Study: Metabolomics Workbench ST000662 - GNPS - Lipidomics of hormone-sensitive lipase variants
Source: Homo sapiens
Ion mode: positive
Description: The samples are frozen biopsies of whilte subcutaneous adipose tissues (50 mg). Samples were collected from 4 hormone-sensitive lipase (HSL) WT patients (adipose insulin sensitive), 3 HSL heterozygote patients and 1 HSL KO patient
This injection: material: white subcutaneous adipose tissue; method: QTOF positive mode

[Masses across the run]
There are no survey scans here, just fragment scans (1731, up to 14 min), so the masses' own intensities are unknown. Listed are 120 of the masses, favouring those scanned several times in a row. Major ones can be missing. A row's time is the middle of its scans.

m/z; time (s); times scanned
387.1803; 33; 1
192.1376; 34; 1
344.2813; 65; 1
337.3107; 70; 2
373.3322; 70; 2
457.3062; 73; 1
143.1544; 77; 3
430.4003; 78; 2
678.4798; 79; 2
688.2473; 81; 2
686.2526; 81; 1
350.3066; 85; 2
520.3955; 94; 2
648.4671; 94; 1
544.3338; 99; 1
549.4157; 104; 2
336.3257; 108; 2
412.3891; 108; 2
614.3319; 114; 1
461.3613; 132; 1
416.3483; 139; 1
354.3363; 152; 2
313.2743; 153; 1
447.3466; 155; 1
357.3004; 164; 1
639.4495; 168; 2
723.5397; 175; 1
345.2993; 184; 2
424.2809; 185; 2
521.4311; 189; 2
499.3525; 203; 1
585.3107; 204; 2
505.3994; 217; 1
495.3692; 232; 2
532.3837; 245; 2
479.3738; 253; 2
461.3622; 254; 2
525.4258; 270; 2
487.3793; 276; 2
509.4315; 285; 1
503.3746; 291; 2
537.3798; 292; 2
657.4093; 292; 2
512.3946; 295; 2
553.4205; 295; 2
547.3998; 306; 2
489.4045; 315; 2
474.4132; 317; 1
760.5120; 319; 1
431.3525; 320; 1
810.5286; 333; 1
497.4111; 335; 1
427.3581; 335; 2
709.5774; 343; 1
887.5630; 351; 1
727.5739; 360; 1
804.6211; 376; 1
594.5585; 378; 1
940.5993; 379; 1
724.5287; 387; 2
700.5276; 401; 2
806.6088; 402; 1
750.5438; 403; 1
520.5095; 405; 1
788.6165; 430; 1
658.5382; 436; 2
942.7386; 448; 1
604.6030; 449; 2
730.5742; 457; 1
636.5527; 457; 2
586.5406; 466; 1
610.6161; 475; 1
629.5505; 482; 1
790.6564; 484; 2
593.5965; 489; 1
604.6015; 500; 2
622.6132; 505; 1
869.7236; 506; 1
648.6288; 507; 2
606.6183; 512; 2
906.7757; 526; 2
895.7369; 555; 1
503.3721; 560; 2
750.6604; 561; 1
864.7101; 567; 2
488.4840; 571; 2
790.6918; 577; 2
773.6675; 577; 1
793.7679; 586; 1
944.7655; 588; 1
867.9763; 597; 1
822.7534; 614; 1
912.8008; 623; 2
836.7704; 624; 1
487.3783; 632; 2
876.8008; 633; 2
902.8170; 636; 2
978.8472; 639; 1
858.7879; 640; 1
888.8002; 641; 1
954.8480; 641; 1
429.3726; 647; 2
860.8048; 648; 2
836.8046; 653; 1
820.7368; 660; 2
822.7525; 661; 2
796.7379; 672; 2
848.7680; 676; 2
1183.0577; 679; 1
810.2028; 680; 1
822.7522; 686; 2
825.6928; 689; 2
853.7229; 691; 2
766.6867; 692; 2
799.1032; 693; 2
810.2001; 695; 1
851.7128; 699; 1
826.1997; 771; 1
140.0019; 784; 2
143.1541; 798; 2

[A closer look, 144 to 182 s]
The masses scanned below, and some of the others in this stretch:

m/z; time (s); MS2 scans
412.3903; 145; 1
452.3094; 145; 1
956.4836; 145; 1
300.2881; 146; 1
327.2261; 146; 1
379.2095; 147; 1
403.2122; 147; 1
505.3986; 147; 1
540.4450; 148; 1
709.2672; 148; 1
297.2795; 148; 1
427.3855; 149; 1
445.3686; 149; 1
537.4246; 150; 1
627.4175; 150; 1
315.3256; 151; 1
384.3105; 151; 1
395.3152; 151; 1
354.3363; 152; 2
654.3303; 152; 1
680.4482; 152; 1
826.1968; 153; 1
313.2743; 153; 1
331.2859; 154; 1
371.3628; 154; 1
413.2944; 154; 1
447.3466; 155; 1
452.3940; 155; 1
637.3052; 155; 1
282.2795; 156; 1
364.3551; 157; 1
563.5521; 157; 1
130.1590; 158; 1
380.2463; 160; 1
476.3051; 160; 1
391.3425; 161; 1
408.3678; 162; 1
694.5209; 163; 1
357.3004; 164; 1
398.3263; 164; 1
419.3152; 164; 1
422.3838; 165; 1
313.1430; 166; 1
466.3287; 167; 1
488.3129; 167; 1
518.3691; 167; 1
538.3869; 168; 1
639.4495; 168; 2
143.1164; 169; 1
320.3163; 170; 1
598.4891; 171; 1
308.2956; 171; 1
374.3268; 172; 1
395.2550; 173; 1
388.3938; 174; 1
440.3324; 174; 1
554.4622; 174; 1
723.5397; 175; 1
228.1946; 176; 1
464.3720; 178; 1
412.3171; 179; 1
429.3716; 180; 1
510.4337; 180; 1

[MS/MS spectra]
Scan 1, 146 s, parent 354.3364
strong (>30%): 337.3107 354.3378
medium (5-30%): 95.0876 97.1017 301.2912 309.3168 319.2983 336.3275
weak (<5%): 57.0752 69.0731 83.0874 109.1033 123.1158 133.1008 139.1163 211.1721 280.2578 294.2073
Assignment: Neutral losses: NH3 to 337.3107, H2O to 336.3275, CH3NO to 309.3168. Formula candidates: C22H44NO2+, score 0.96. If right, neutral C22H43NO2, [M+H]+. Assuming C22H44NO2+: assigned ions: 337.3107 C22H41O2+, 336.3275 C22H42NO+, 319.2983 C22H39O+, 309.3168 C21H41O+, 133.1008 C10H13+, 97.1017 C7H13+.

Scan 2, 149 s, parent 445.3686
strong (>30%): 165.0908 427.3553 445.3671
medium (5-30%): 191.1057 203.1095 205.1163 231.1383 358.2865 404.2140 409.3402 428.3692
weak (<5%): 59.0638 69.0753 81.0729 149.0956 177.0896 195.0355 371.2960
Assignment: Formula candidates: C29H49O3+, score 0.94. Assuming C29H49O3+: assigned ions: 427.3553 C29H47O2+, 231.1383 C15H19O2+, 165.0908 C10H13O2+.

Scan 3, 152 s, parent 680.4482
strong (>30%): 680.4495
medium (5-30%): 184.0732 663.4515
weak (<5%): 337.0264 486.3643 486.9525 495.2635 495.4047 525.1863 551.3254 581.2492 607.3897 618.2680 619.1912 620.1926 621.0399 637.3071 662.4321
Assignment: A weak lead: PC 26:1;O2, C34H66NO10P, [M+H]+. (p = 0.54).
Assigned peaks:
- 184.0732 C5H15NO4P+
- 495.4047 C30H55O5+
- 680.4495 C34H67NO10P+ precursor

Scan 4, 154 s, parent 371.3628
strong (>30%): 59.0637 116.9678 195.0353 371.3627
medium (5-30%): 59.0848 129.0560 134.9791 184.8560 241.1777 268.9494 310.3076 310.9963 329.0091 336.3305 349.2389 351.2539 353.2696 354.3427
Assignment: Ion formula probably C22H47N2O2+. Another ion of the same compound would help confirm this. Some main peaks are unassigned, so the spectrum may be mixed.

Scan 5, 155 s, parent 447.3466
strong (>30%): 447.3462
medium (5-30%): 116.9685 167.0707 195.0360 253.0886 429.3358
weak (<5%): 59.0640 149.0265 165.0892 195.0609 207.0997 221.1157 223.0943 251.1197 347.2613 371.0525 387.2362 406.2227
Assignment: Ion formula probably C28H47O4+. The call may need more than this one scan.

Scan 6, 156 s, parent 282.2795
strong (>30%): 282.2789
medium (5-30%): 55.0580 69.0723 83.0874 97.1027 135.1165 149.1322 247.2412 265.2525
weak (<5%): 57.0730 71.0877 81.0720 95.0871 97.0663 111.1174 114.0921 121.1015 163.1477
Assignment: Likely formula C18H35NO ([M+H]+, ion C18H36NO+). (p = 0.90).
Assigned peaks:
- 111.1174 C8H15+
- 114.0921 C6H12NO+
- 121.1015 C9H13+
- 135.1165 C10H15+
- 149.1322 C11H17+
- 247.2412 C18H31+
- 265.2525 C18H33O+
- 282.2789 C18H36NO+ precursor

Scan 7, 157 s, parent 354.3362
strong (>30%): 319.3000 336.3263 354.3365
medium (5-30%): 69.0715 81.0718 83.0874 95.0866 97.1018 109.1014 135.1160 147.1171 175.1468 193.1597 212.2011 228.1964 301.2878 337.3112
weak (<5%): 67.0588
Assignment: Ion formula C22H44NO2+; adduct and structure open. (p = 1.00).
Assigned peaks:
- 95.0866 C7H11+
- 97.1018 C7H13+
- 109.1014 C8H13+
- 135.1160 C10H15+
- 147.1171 C11H15+
- 193.1597 C13H21O+
- 212.2011 C13H26NO+
- 228.1964 C13H26NO2+
- 301.2878 C22H37+
- 319.3000 C22H39O+
- 336.3263 C22H42NO+
- 337.3112 C22H41O2+
- 354.3365 C22H44NO2+ precursor

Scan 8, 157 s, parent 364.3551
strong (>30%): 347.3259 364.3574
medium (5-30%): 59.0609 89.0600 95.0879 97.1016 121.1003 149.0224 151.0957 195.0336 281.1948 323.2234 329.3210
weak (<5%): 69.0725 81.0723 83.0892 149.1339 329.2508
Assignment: Small ions: 97.1016 C7H13+, 89.0600 C4H9O2+, 59.0609 C2H7N2+.

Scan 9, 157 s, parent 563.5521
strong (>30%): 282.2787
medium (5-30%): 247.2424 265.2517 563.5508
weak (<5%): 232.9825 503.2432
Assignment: Comes out with scan 6, and together they fit one molecule, C18H35NO, as [M+H]+ there and [2M+H]+ here. The ion is then C36H71N2O2+.
Assigned peaks:
- 247.2424 C18H31+
- 265.2517 C18H33O+
- 282.2787 C18H36NO+
- 563.5508 C36H71N2O2+ precursor

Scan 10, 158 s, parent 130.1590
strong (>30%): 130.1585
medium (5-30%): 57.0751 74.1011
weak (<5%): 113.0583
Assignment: Ion formula C8H20N+; adduct and structure open.

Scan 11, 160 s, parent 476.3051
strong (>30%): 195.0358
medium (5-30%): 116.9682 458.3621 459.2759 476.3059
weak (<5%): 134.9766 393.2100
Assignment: Formula candidates: C24H46NO6S+, score 0.11.

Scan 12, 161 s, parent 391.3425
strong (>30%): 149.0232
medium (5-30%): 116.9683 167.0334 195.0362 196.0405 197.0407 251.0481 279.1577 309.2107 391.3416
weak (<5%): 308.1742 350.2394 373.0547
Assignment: Ion formula C22H47O5+; adduct and structure open. Another ion of the same compound would help confirm this.

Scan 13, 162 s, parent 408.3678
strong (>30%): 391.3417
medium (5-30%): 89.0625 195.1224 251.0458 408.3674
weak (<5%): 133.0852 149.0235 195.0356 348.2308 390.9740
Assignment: [M+NH4]+ of C22H46O5; a weak lead is 2-[2-[2-(2-tetradecoxyethoxy)ethoxy]ethoxy]ethanol, CCCCCCCCCCCCCCOCCOCCOCCOCCO or something close to it. (p = 0.60). Class: Organooxygen compounds.
Assigned peaks:
- 195.1224 C8H19O5+
- 391.3417 C22H47O5+
- 408.3674 C22H50NO5+ precursor

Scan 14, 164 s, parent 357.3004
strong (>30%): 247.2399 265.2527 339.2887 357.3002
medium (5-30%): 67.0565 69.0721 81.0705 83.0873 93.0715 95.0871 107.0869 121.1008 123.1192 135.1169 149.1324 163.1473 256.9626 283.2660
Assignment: C21H40O4, seen as [M+H]+: MG 18:1.
Assigned peaks:
- 81.0705 C6H9+
- 121.1008 C9H13+
- 135.1169 C10H15+
- 149.1324 C11H17+
- 265.2527 C18H33O+
- 339.2887 C21H39O3+
- 357.3002 C21H41O4+ precursor

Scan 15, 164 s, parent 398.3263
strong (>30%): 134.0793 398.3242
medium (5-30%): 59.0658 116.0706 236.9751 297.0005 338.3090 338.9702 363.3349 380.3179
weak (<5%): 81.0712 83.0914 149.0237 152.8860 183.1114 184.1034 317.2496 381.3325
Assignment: Ion formula C23H44NO4+; adduct and structure open.

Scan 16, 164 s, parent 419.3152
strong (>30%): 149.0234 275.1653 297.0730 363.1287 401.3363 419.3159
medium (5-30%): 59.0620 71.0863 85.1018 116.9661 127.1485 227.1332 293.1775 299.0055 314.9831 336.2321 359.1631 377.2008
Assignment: Likely formula C26H42O4 ([M+H]+, ion C26H43O4+).

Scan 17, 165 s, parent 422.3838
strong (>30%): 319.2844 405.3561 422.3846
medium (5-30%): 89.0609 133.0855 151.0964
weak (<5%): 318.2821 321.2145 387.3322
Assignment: Likely formula C23H48O5 ([M+NH4]+, ion C23H52NO5+). (p = 0.97). Class: Organooxygen compounds.
Assigned peaks:
- 151.0964 C6H15O4+
- 319.2844 C18H39O4+
- 405.3561 C23H49O5+
- 422.3846 C23H52NO5+ precursor

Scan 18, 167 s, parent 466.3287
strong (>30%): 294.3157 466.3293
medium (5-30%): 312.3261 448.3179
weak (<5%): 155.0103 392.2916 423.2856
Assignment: Likely formula C23H48NO6P ([M+H]+, ion C23H49NO6P+). (p = 0.98).
Assigned peaks:
- 155.0103 C3H8O5P+
- 294.3157 C20H40N+
- 312.3261 C20H42NO+
- 392.2916 C20H43NO4P+
- 448.3179 C23H47NO5P+
- 466.3293 C23H49NO6P+ precursor

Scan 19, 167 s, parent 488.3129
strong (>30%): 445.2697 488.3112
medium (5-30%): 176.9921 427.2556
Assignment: Elutes with scan 18, and together they fit one molecule, C23H48NO6P, as [M+H]+ there and [M+Na]+ here. Likely the lipid LPE O-18:1 (C23H48NO6P, [M+Na]+). (p = 0.70).
Assigned peaks:
- 176.9921 C3H7NaO5P+
- 445.2697 C21H43NaO6P+
- 488.3112 C23H48NNaO6P+ precursor

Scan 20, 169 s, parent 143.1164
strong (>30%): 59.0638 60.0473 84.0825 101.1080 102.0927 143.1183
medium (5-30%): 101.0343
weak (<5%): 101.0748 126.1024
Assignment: Small ions: 101.1080 C5H13N2+.

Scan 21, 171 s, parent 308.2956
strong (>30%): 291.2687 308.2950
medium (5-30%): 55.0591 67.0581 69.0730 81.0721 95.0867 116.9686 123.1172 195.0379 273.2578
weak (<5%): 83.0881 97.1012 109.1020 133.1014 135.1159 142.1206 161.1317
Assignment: Neutral losses: NH3 to 291.2687, H2O + NH3 to 273.2578. Small ions: 123.1172 C9H15+, 109.1020 C8H13+, 97.1012 C7H13+.

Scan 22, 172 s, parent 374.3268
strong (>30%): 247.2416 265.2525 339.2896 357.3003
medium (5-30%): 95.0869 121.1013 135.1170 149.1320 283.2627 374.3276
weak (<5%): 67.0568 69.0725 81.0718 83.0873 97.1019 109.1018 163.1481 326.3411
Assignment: [M+NH4]+ of MG 18:1, C21H40O4. (p = 0.91).
Assigned peaks:
- 109.1018 C8H13+
- 121.1013 C9H13+
- 135.1170 C10H15+
- 149.1320 C11H17+
- 247.2416 C18H31+
- 265.2525 C18H33O+
- 283.2627 C18H35O2+
- 339.2896 C21H39O3+
- 357.3003 C21H41O4+
- 374.3276 C21H44NO4+ precursor

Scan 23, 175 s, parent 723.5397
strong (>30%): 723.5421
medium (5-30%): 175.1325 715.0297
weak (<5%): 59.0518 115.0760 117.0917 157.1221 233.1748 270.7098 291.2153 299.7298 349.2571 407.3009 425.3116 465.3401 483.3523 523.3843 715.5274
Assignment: Small ions: 117.0917 C6H13O2+, 115.0760 C6H11O2+.

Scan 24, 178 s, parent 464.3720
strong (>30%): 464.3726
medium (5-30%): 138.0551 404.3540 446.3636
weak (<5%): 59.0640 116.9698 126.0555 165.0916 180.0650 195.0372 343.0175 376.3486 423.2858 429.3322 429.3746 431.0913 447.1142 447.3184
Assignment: Ion formula probably C28H50NO4+. (p = 0.56).
Assigned peaks:
- 126.0555 C6H8NO2+
- 138.0551 C7H8NO2+
- 165.0916 C10H13O2+
- 180.0650 C9H10NO3+
- 404.3540 C26H46NO2+
- 446.3636 C28H48NO3+
- 464.3726 C28H50NO4+ precursor

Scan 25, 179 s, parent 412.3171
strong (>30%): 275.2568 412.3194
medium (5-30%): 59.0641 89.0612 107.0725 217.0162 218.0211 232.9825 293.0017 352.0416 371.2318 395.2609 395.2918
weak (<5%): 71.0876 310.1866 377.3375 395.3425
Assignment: Neutral losses: NH3 to 395.2918. Formula candidates: C22H42N3O4+, score 0.85. If right, neutral C22H41N3O4, [M+H]+.

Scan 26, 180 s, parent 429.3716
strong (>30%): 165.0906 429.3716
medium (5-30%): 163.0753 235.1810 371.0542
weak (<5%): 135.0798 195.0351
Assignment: Ion formula C29H49O2+; adduct and structure open. (p = 0.96).
Assigned peaks:
- 135.0798 C9H11O+
- 163.0753 C10H11O2+
- 165.0906 C10H13O2+
- 429.3716 C29H49O2+ precursor

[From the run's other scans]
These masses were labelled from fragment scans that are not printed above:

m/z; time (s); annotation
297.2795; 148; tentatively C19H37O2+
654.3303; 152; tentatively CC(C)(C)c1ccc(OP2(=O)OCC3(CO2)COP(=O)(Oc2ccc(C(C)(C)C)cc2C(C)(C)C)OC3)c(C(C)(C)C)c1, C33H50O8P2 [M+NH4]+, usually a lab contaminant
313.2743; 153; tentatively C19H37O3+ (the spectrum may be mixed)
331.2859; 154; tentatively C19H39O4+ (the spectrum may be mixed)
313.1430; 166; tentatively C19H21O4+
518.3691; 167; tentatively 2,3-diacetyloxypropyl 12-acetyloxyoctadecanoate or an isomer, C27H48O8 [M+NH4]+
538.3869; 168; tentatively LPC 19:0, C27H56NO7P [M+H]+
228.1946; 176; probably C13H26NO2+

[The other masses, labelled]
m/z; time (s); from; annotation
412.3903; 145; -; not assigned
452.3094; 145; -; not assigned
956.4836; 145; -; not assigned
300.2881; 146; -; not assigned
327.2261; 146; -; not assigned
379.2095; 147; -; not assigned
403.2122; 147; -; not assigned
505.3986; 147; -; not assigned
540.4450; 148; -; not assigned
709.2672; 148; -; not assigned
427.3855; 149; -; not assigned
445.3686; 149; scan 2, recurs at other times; not assigned (perhaps background, or a peak's tail)
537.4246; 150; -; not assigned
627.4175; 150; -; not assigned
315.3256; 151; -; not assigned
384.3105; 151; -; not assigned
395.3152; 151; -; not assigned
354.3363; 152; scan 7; C22H44NO2+
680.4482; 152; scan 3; tentatively PC 26:1;O2, C34H66NO10P [M+H]+
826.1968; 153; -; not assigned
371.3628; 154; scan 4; tentatively C22H47N2O2+ (the spectrum may be mixed)
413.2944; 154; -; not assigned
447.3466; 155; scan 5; tentatively C28H47O4+
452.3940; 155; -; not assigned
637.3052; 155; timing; probably [M+H]+ of the molecule that gives 654.3303 (C33H50O8P2), usually a lab contaminant
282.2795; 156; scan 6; probably C18H35NO [M+H]+
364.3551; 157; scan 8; not assigned
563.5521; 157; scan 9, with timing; probably [2M+H]+ of the molecule that gives 282.2795 (C18H35NO)
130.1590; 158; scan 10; probably C8H20N+
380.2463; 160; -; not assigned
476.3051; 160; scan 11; not assigned
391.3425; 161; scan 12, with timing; probably [M+H]+ of the molecule that gives 408.3678 (C22H46O5), usually a lab contaminant
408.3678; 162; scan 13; tentatively 2-[2-[2-(2-tetradecoxyethoxy)ethoxy]ethoxy]ethanol or an isomer, C22H46O5 [M+NH4]+, usually a lab contaminant
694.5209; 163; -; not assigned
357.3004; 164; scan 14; putatively MG 18:1, C21H40O4 [M+H]+
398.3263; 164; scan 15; probably C23H44NO4+
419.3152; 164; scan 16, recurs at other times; probably C26H42O4 [M+H]+ (perhaps background, or a peak's tail)
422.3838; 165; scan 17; probably C23H48O5 [M+NH4]+, in a PEG-type series, so probably a contaminant
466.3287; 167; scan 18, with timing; probably [M+H]+ of the molecule that gives 488.3129 (likely LPE O-18:1)
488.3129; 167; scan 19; likely LPE O-18:1, C23H48NO6P [M+Na]+
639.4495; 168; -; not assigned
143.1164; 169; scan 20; not assigned
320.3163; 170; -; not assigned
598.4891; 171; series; probably an ethoxylated polymer, one of a series with steps of C2H4O
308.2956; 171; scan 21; not assigned
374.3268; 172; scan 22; MG 18:1, C21H40O4 [M+NH4]+
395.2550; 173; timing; probably [M+K]+ of the molecule that gives 374.3268 (MG 18:1)
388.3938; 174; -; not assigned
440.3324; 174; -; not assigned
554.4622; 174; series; probably an ethoxylated polymer, one of a series with steps of C2H4O
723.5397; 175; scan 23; not assigned
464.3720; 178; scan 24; tentatively C28H50NO4+
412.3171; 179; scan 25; not assigned
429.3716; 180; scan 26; C29H49O2+
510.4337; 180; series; probably an ethoxylated polymer, one of a series with steps of C2H4O

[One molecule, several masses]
- At 152 s, 2 masses probably come from one molecule, tentatively CC(C)(C)c1ccc(OP2(=O)OCC3(CO2)COP(=O)(Oc2ccc(C(C)(C)C)cc2C(C)(C)C)OC3)c(C(C)(C)C)c1 (C33H50O8P2), usually a lab contaminant: 654.3303 [M+NH4]+ and 637.3052 [M+H]+.
- At 156 s, 2 masses probably come from one molecule, C18H35NO: 282.2795 [M+H]+ and 563.5521 [2M+H]+.
- At 162 s, 2 masses probably come from one molecule, tentatively 2-[2-[2-(2-tetradecoxyethoxy)ethoxy]ethoxy]ethanol or an isomer (C22H46O5), usually a lab contaminant: 408.3678 [M+NH4]+ and 391.3425 [M+H]+.
- At 167 s, 2 masses probably come from one molecule, likely LPE O-18:1 (C23H48NO6P): 488.3129 [M+Na]+ and 466.3287 [M+H]+.
- At 172 s, 2 masses probably come from one molecule, MG 18:1 (C21H40O4): 374.3268 [M+NH4]+ and 395.2550 [M+K]+.